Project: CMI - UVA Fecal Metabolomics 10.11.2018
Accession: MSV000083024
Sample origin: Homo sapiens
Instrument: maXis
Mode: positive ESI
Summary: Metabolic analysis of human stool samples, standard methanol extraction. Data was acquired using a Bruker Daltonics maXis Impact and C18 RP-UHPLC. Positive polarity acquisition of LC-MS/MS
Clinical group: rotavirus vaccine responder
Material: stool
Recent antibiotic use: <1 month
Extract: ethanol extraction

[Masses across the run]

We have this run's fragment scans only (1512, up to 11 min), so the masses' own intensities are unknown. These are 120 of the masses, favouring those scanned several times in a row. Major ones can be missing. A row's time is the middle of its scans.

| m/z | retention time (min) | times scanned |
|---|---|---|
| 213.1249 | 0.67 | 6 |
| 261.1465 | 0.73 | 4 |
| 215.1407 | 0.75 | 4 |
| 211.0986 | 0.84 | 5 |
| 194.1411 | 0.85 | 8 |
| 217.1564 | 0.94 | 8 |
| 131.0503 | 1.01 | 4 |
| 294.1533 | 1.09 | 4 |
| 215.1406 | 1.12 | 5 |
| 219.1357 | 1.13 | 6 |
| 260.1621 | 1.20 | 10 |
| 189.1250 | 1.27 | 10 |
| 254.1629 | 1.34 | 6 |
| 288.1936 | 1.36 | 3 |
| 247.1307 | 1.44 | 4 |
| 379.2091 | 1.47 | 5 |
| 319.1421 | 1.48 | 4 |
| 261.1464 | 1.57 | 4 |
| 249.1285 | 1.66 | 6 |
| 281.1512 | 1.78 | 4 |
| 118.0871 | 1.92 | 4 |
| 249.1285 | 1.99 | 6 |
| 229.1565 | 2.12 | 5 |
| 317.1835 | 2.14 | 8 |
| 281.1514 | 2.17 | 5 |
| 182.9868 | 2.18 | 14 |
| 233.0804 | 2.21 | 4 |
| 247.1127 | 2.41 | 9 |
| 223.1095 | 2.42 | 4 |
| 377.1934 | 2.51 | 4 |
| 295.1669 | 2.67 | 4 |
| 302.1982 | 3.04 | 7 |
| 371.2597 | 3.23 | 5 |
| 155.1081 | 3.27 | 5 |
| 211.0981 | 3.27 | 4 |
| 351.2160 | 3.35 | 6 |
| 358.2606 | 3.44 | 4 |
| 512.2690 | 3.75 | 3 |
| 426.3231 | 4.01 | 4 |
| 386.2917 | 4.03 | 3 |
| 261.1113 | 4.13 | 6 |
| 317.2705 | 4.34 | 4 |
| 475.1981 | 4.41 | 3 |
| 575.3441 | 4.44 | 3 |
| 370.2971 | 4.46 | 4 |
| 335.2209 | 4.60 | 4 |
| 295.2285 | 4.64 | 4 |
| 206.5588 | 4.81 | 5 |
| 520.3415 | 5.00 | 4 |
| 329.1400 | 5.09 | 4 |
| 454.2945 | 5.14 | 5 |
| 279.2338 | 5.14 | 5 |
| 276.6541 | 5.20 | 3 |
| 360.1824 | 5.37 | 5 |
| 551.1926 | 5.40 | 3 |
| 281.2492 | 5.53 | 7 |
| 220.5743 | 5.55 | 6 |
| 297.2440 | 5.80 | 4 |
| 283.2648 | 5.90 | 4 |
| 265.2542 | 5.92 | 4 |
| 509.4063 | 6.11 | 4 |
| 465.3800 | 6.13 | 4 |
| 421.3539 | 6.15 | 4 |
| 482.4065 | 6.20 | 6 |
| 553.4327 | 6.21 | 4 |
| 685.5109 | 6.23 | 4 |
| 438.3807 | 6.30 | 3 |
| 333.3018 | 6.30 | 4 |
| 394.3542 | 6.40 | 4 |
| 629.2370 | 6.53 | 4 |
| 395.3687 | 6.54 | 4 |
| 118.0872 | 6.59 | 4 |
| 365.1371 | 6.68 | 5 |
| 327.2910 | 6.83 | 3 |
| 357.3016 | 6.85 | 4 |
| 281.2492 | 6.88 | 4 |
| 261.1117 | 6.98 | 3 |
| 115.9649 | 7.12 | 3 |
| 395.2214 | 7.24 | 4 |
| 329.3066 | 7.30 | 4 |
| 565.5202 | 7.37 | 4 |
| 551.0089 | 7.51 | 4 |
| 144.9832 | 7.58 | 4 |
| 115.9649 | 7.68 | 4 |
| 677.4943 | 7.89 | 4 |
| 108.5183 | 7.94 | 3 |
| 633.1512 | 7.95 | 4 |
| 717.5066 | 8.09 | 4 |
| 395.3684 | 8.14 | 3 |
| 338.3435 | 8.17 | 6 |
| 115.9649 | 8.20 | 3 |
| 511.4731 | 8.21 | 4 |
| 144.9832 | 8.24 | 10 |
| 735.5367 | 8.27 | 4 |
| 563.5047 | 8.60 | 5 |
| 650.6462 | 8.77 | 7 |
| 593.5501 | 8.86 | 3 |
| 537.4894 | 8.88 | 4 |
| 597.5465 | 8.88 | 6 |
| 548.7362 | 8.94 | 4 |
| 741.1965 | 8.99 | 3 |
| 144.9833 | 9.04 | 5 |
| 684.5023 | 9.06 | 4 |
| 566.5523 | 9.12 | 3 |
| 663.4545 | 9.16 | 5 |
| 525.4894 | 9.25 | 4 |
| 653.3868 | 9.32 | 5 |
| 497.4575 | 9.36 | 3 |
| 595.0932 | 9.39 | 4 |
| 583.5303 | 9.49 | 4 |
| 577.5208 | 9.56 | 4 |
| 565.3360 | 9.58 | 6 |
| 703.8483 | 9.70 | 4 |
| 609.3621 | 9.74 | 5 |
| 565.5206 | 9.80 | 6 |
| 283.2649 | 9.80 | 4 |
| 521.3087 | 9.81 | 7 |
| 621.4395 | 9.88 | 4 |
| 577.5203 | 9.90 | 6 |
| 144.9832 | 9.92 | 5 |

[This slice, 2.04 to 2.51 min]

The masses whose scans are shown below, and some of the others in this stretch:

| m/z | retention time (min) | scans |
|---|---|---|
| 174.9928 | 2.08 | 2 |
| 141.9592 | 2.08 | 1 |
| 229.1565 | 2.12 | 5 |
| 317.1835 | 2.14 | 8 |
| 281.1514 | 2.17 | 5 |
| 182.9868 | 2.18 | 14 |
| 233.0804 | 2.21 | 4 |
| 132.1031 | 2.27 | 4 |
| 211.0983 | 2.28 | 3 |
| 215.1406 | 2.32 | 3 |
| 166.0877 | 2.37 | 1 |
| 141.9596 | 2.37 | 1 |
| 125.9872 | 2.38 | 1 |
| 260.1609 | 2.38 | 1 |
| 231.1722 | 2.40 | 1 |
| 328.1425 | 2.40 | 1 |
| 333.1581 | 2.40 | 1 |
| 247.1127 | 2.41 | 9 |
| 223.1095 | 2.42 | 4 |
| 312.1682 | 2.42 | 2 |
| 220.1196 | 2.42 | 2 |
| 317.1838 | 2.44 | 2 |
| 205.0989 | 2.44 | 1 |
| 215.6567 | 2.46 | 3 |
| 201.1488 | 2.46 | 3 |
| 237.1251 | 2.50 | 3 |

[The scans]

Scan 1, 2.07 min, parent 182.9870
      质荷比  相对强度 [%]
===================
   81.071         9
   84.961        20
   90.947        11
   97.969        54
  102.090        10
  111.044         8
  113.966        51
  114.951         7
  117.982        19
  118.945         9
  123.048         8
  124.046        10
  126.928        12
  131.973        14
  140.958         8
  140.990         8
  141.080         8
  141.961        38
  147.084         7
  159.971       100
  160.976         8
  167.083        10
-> Reads as inorganic or metal-containing ion.

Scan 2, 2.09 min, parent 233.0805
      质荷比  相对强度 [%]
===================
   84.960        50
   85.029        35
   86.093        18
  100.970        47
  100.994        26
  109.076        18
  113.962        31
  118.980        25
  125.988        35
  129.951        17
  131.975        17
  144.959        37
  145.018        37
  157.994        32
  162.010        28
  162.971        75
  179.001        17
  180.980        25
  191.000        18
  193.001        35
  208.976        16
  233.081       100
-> By mass alone: 109.076 C6H9N2+, 85.029 C4H5O2+.

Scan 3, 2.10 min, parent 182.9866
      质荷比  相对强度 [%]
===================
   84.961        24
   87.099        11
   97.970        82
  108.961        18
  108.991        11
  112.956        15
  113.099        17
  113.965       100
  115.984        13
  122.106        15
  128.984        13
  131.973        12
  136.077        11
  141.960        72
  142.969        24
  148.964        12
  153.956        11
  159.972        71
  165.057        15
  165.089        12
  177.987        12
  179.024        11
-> Reads as inorganic or metal-containing ion. A better scan would help confirm this.

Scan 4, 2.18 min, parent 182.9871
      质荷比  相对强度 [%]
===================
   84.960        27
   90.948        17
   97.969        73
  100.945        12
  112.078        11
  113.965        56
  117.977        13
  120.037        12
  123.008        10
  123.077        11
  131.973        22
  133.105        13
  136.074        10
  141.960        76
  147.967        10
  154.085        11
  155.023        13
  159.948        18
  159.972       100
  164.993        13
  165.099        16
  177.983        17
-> Reads as inorganic or metal-containing ion. A better scan would help confirm this.

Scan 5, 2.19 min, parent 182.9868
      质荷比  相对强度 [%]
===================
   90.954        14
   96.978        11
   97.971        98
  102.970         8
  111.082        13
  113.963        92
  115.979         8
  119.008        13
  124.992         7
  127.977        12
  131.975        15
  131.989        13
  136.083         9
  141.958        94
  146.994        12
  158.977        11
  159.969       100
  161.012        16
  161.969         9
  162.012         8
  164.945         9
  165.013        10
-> Reads as inorganic or metal-containing ion.

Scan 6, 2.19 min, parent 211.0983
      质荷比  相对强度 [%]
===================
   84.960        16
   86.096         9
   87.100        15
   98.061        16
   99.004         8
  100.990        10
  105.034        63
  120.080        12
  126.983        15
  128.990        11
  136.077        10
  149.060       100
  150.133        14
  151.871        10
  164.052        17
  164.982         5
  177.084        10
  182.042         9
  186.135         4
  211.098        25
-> By mass alone: 136.077 C8H10NO+.

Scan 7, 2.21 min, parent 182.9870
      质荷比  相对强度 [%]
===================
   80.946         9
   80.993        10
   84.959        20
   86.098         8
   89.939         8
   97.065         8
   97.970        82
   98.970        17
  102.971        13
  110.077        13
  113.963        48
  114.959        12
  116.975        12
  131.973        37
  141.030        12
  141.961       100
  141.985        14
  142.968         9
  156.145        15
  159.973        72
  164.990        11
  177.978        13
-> Reads as inorganic or metal-containing ion. A better scan would help confirm this.

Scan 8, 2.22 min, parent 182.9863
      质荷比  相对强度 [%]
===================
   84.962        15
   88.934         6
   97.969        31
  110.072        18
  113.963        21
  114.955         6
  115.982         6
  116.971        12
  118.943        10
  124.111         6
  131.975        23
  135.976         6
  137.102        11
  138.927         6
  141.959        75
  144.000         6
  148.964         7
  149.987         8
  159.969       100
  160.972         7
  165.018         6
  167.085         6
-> Reads as inorganic or metal-containing ion.

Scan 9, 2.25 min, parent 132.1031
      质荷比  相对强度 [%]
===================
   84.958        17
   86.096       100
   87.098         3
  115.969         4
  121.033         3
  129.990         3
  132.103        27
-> [M+H]+ of C6H13NO2; a weak lead is Leucine, CC(C)CC(N)C(=O)O or something close to it. Class: Carboxylic acids and derivatives.
Peak assignments: 86.096: C5H12N+; 132.103: C6H14NO2+ precursor

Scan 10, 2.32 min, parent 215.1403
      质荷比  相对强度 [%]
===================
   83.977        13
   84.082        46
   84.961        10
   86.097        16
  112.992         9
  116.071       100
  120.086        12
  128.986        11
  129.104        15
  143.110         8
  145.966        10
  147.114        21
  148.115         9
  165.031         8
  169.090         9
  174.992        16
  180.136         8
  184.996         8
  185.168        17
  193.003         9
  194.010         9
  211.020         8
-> Ion C10H19N2O3+, likely [M+H]+ of C10H18N2O3; structure open. Class: Carboxylic acids and derivatives.
Peak assignments: 84.082: C5H10N+; 86.097: C5H12N+; 116.071: C5H10NO2+; 129.104: C6H13N2O+; 147.114: C6H15N2O2+

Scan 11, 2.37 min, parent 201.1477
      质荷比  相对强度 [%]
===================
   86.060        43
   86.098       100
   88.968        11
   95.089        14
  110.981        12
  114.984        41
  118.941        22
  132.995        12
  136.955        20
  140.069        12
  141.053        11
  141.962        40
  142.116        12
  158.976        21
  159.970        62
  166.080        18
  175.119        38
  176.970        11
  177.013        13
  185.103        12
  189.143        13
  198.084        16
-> Unassigned.

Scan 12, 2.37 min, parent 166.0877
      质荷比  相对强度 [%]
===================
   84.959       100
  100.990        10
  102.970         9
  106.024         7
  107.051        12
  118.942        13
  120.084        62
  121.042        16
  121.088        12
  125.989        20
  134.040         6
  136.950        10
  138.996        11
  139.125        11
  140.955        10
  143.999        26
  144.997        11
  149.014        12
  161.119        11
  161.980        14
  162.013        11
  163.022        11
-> Best ion formula, uncertain: C9H12NO2+. A better scan would help confirm this. Some main peaks are unassigned, so the spectrum may be mixed.

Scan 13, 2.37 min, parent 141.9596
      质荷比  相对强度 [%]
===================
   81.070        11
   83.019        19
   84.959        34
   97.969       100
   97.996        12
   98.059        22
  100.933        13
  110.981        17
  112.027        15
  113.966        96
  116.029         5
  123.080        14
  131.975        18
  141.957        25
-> Reads as inorganic or metal-containing ion.

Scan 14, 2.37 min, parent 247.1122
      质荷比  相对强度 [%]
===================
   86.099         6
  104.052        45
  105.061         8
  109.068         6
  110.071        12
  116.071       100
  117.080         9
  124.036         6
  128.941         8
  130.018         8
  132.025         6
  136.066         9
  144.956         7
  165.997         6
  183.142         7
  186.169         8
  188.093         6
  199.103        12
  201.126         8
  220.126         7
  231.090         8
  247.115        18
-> Ion C10H19N2O3S+, likely [M+H]+ of C10H18N2O3S; structure open. Class: Carboxylic acids and derivatives.
Candidates for C10H18N2O3S [M+H]+, with the chance of each: Methionylproline, CSCCC(N)C(=O)N1CCCC1C(=O)O 0.38; something else 0.62
Peak assignments: 116.071: C5H10NO2+; 201.126: C9H17N2O3+; 247.115: C10H19N2O3S+ precursor

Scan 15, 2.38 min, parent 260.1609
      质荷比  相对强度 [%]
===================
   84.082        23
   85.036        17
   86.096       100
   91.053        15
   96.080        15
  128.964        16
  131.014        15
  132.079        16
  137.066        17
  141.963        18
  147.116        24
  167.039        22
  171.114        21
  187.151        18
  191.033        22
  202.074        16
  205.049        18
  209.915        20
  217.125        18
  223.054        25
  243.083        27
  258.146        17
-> By mass alone: 86.096 C5H12N+, 84.082 C5H10N+. Possible markers: 86.096 (leucine or isoleucine immonium), 84.082 (lysine or pipecolate immonium).

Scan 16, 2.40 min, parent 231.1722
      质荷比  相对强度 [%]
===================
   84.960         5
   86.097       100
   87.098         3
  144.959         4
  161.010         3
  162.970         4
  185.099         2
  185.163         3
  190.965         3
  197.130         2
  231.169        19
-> Ion C11H23N2O3+, likely [M+H]+ of C11H22N2O3; structure open. Class: Carboxylic acids and derivatives. A better scan would help confirm this.
Peak assignments: 86.097: C5H12N+; 231.169: C11H23N2O3+ precursor

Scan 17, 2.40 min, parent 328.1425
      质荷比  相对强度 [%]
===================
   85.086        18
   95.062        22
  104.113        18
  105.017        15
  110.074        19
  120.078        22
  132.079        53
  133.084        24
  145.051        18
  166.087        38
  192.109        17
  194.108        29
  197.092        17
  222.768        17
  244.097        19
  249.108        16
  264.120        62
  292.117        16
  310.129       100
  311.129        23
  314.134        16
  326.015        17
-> Composition C15H22NO7+; not identified further. A better scan would help confirm this.

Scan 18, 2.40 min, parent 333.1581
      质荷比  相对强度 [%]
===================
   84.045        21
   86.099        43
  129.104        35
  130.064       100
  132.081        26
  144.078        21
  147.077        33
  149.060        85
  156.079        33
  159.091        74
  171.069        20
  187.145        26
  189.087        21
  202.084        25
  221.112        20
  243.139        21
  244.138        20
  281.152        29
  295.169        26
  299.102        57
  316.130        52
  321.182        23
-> Best ion formula, uncertain: C16H21N4O4+.

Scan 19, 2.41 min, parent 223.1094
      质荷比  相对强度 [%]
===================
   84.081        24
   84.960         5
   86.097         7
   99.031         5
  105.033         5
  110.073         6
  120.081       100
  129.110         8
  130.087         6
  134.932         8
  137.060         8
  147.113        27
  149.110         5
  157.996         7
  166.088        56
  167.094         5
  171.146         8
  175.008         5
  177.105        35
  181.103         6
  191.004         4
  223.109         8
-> [M+H]+ of C11H14N2O3: Glycyl-phenylalanine, NCC(=O)NC(Cc1ccccc1)C(=O)O, or an isomer much like it. Class: Carboxylic acids and derivatives.
Peak assignments: 84.081: C5H10N+; 86.097: C5H12N+; 120.081: C8H10N+; 130.087: C6H12NO2+; 137.060: C8H9O2+; 166.088: C9H12NO2+; 223.109: C11H15N2O3+ precursor

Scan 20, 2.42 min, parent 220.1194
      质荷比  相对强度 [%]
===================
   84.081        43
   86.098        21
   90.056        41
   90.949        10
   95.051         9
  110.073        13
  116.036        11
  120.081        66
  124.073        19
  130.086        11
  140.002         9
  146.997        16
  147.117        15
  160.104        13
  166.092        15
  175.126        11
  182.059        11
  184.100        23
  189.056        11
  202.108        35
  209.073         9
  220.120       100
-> Ion C9H18NO5+, likely [M+H]+ of C9H17NO5; structure open.

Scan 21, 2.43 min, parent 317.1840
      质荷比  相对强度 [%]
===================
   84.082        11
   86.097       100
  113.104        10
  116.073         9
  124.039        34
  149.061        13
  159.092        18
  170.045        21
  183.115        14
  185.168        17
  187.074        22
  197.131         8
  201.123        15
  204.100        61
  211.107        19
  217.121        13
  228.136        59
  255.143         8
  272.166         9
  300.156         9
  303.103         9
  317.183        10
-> Ion C13H25N4O5+, likely [M+H]+ of C13H24N4O5; structure open. Class: Polypeptides.
Candidates for C13H24N4O5 [M+H]+, with the chance of each: Leu-Asn-Ala, CC(C)CC(N)C(=O)NC(CC(N)=O)C(=O)NC(C)C(=O)O 0.29; Ile-Asn-Ala, CCC(C)C(N)C(=O)NC(CC(N)=O)C(=O)NC(C)C(=O)O 0.13; something else 0.58
Peak assignments: 84.082: C5H10N+; 86.097: C5H12N+; 124.039: C4H4N4O+•; 149.061: C9H9O2+; 159.092: C10H11N2+; 170.045: C7H8NO4+; 183.115: C9H15N2O2+; 187.074: C7H11N2O4+; 197.131: C10H17N2O2+; 204.100: C7H14N3O4+; 217.121: C9H17N2O4+; 228.136: C10H18N3O3+; 300.156: C13H22N3O5+; 317.183: C13H25N4O5+ precursor

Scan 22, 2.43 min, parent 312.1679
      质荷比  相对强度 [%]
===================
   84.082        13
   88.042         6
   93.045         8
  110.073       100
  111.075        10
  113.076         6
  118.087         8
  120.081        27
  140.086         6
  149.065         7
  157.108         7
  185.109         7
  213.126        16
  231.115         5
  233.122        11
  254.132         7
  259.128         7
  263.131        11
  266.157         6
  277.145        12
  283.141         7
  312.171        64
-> Tentative formulas, best first: C13H22N5O4+, score 0.09. By mass alone: 120.081 C8H10N+, 118.087 C5H12NO2+, 93.045 C5H5N2+, 84.082 C5H10N+. Possible markers: 120.081 (phenylalanine immonium).

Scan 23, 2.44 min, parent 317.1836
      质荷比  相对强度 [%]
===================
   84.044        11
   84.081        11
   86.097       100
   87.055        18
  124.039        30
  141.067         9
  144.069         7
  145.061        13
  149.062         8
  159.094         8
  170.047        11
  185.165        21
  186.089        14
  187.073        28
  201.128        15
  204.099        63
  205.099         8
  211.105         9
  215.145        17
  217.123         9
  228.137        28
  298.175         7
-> Ion C13H25N4O5+, likely [M+H]+ of C13H24N4O5; structure open. Class: Polypeptides.
Candidates for C13H24N4O5 [M+H]+, with the chance of each: Leu-Asn-Ala, CC(C)CC(N)C(=O)NC(CC(N)=O)C(=O)NC(C)C(=O)O 0.29; Ile-Asn-Ala, CCC(C)C(N)C(=O)NC(CC(N)=O)C(=O)NC(C)C(=O)O 0.13; something else 0.58
Peak assignments: 84.044: C4H6NO+; 84.081: C5H10N+; 86.097: C5H12N+; 87.055: C3H7N2O+; 124.039: C6H6NO2+; 141.067: C6H9N2O2+; 145.061: C5H9N2O3+; 149.062: C9H9O2+; 170.047: C7H8NO4+; 186.089: C7H12N3O3+; 187.073: C7H11N2O4+; 201.128: C12H15N3+•; 204.099: C7H14N3O4+; 205.099: C11H13N2O2+; 211.105: C5H15N4O5+; 228.137: C10H18N3O3+

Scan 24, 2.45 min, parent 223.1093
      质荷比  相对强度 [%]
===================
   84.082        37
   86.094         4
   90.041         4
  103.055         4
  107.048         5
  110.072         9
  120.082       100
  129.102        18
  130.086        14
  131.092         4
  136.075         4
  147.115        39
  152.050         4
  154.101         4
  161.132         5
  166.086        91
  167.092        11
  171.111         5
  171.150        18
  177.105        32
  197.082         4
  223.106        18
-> Composition C11H15N2O3+; not identified further. A better scan would help confirm this.

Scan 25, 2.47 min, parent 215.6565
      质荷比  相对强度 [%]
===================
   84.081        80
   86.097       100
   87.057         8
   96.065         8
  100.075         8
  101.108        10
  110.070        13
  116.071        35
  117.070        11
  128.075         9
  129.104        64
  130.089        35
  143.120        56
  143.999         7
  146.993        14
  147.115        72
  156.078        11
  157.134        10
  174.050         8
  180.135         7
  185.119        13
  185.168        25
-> No annotation.

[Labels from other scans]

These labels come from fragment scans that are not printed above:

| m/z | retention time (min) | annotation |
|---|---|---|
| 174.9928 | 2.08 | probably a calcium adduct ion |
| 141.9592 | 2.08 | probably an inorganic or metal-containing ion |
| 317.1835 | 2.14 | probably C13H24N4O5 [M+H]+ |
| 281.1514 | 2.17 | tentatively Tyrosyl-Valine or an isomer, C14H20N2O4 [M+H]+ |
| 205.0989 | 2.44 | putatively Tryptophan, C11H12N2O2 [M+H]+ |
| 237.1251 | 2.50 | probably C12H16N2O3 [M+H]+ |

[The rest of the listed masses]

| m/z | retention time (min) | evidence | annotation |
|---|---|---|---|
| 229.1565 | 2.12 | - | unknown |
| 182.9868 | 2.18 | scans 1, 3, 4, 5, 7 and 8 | probably an inorganic or metal-containing ion |
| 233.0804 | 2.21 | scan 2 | unknown |
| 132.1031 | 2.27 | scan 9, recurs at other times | tentatively Leucine or an isomer, C6H13NO2 [M+H]+ (perhaps background, or a peak's tail) |
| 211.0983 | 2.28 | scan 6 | unknown |
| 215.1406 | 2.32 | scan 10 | probably C10H18N2O3 [M+H]+ |
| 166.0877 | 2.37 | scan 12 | tentatively C9H12NO2+ (the spectrum may be mixed) |
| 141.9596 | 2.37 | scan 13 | probably an inorganic or metal-containing ion |
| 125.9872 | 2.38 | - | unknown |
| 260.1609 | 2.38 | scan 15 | unknown |
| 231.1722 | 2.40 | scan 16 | probably C11H22N2O3 [M+H]+ |
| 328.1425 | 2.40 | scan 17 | probably C15H22NO7+ |
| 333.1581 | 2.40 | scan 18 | tentatively C16H21N4O4+ |
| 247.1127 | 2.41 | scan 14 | probably C10H18N2O3S [M+H]+ |
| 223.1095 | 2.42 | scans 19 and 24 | Glycyl-phenylalanine or an isomer, C11H14N2O3 [M+H]+ |
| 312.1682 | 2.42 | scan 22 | unknown |
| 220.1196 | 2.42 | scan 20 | probably C9H17NO5 [M+H]+ |
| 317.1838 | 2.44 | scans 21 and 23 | probably C13H24N4O5 [M+H]+ |
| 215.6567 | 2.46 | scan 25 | unknown |
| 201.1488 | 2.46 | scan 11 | unknown |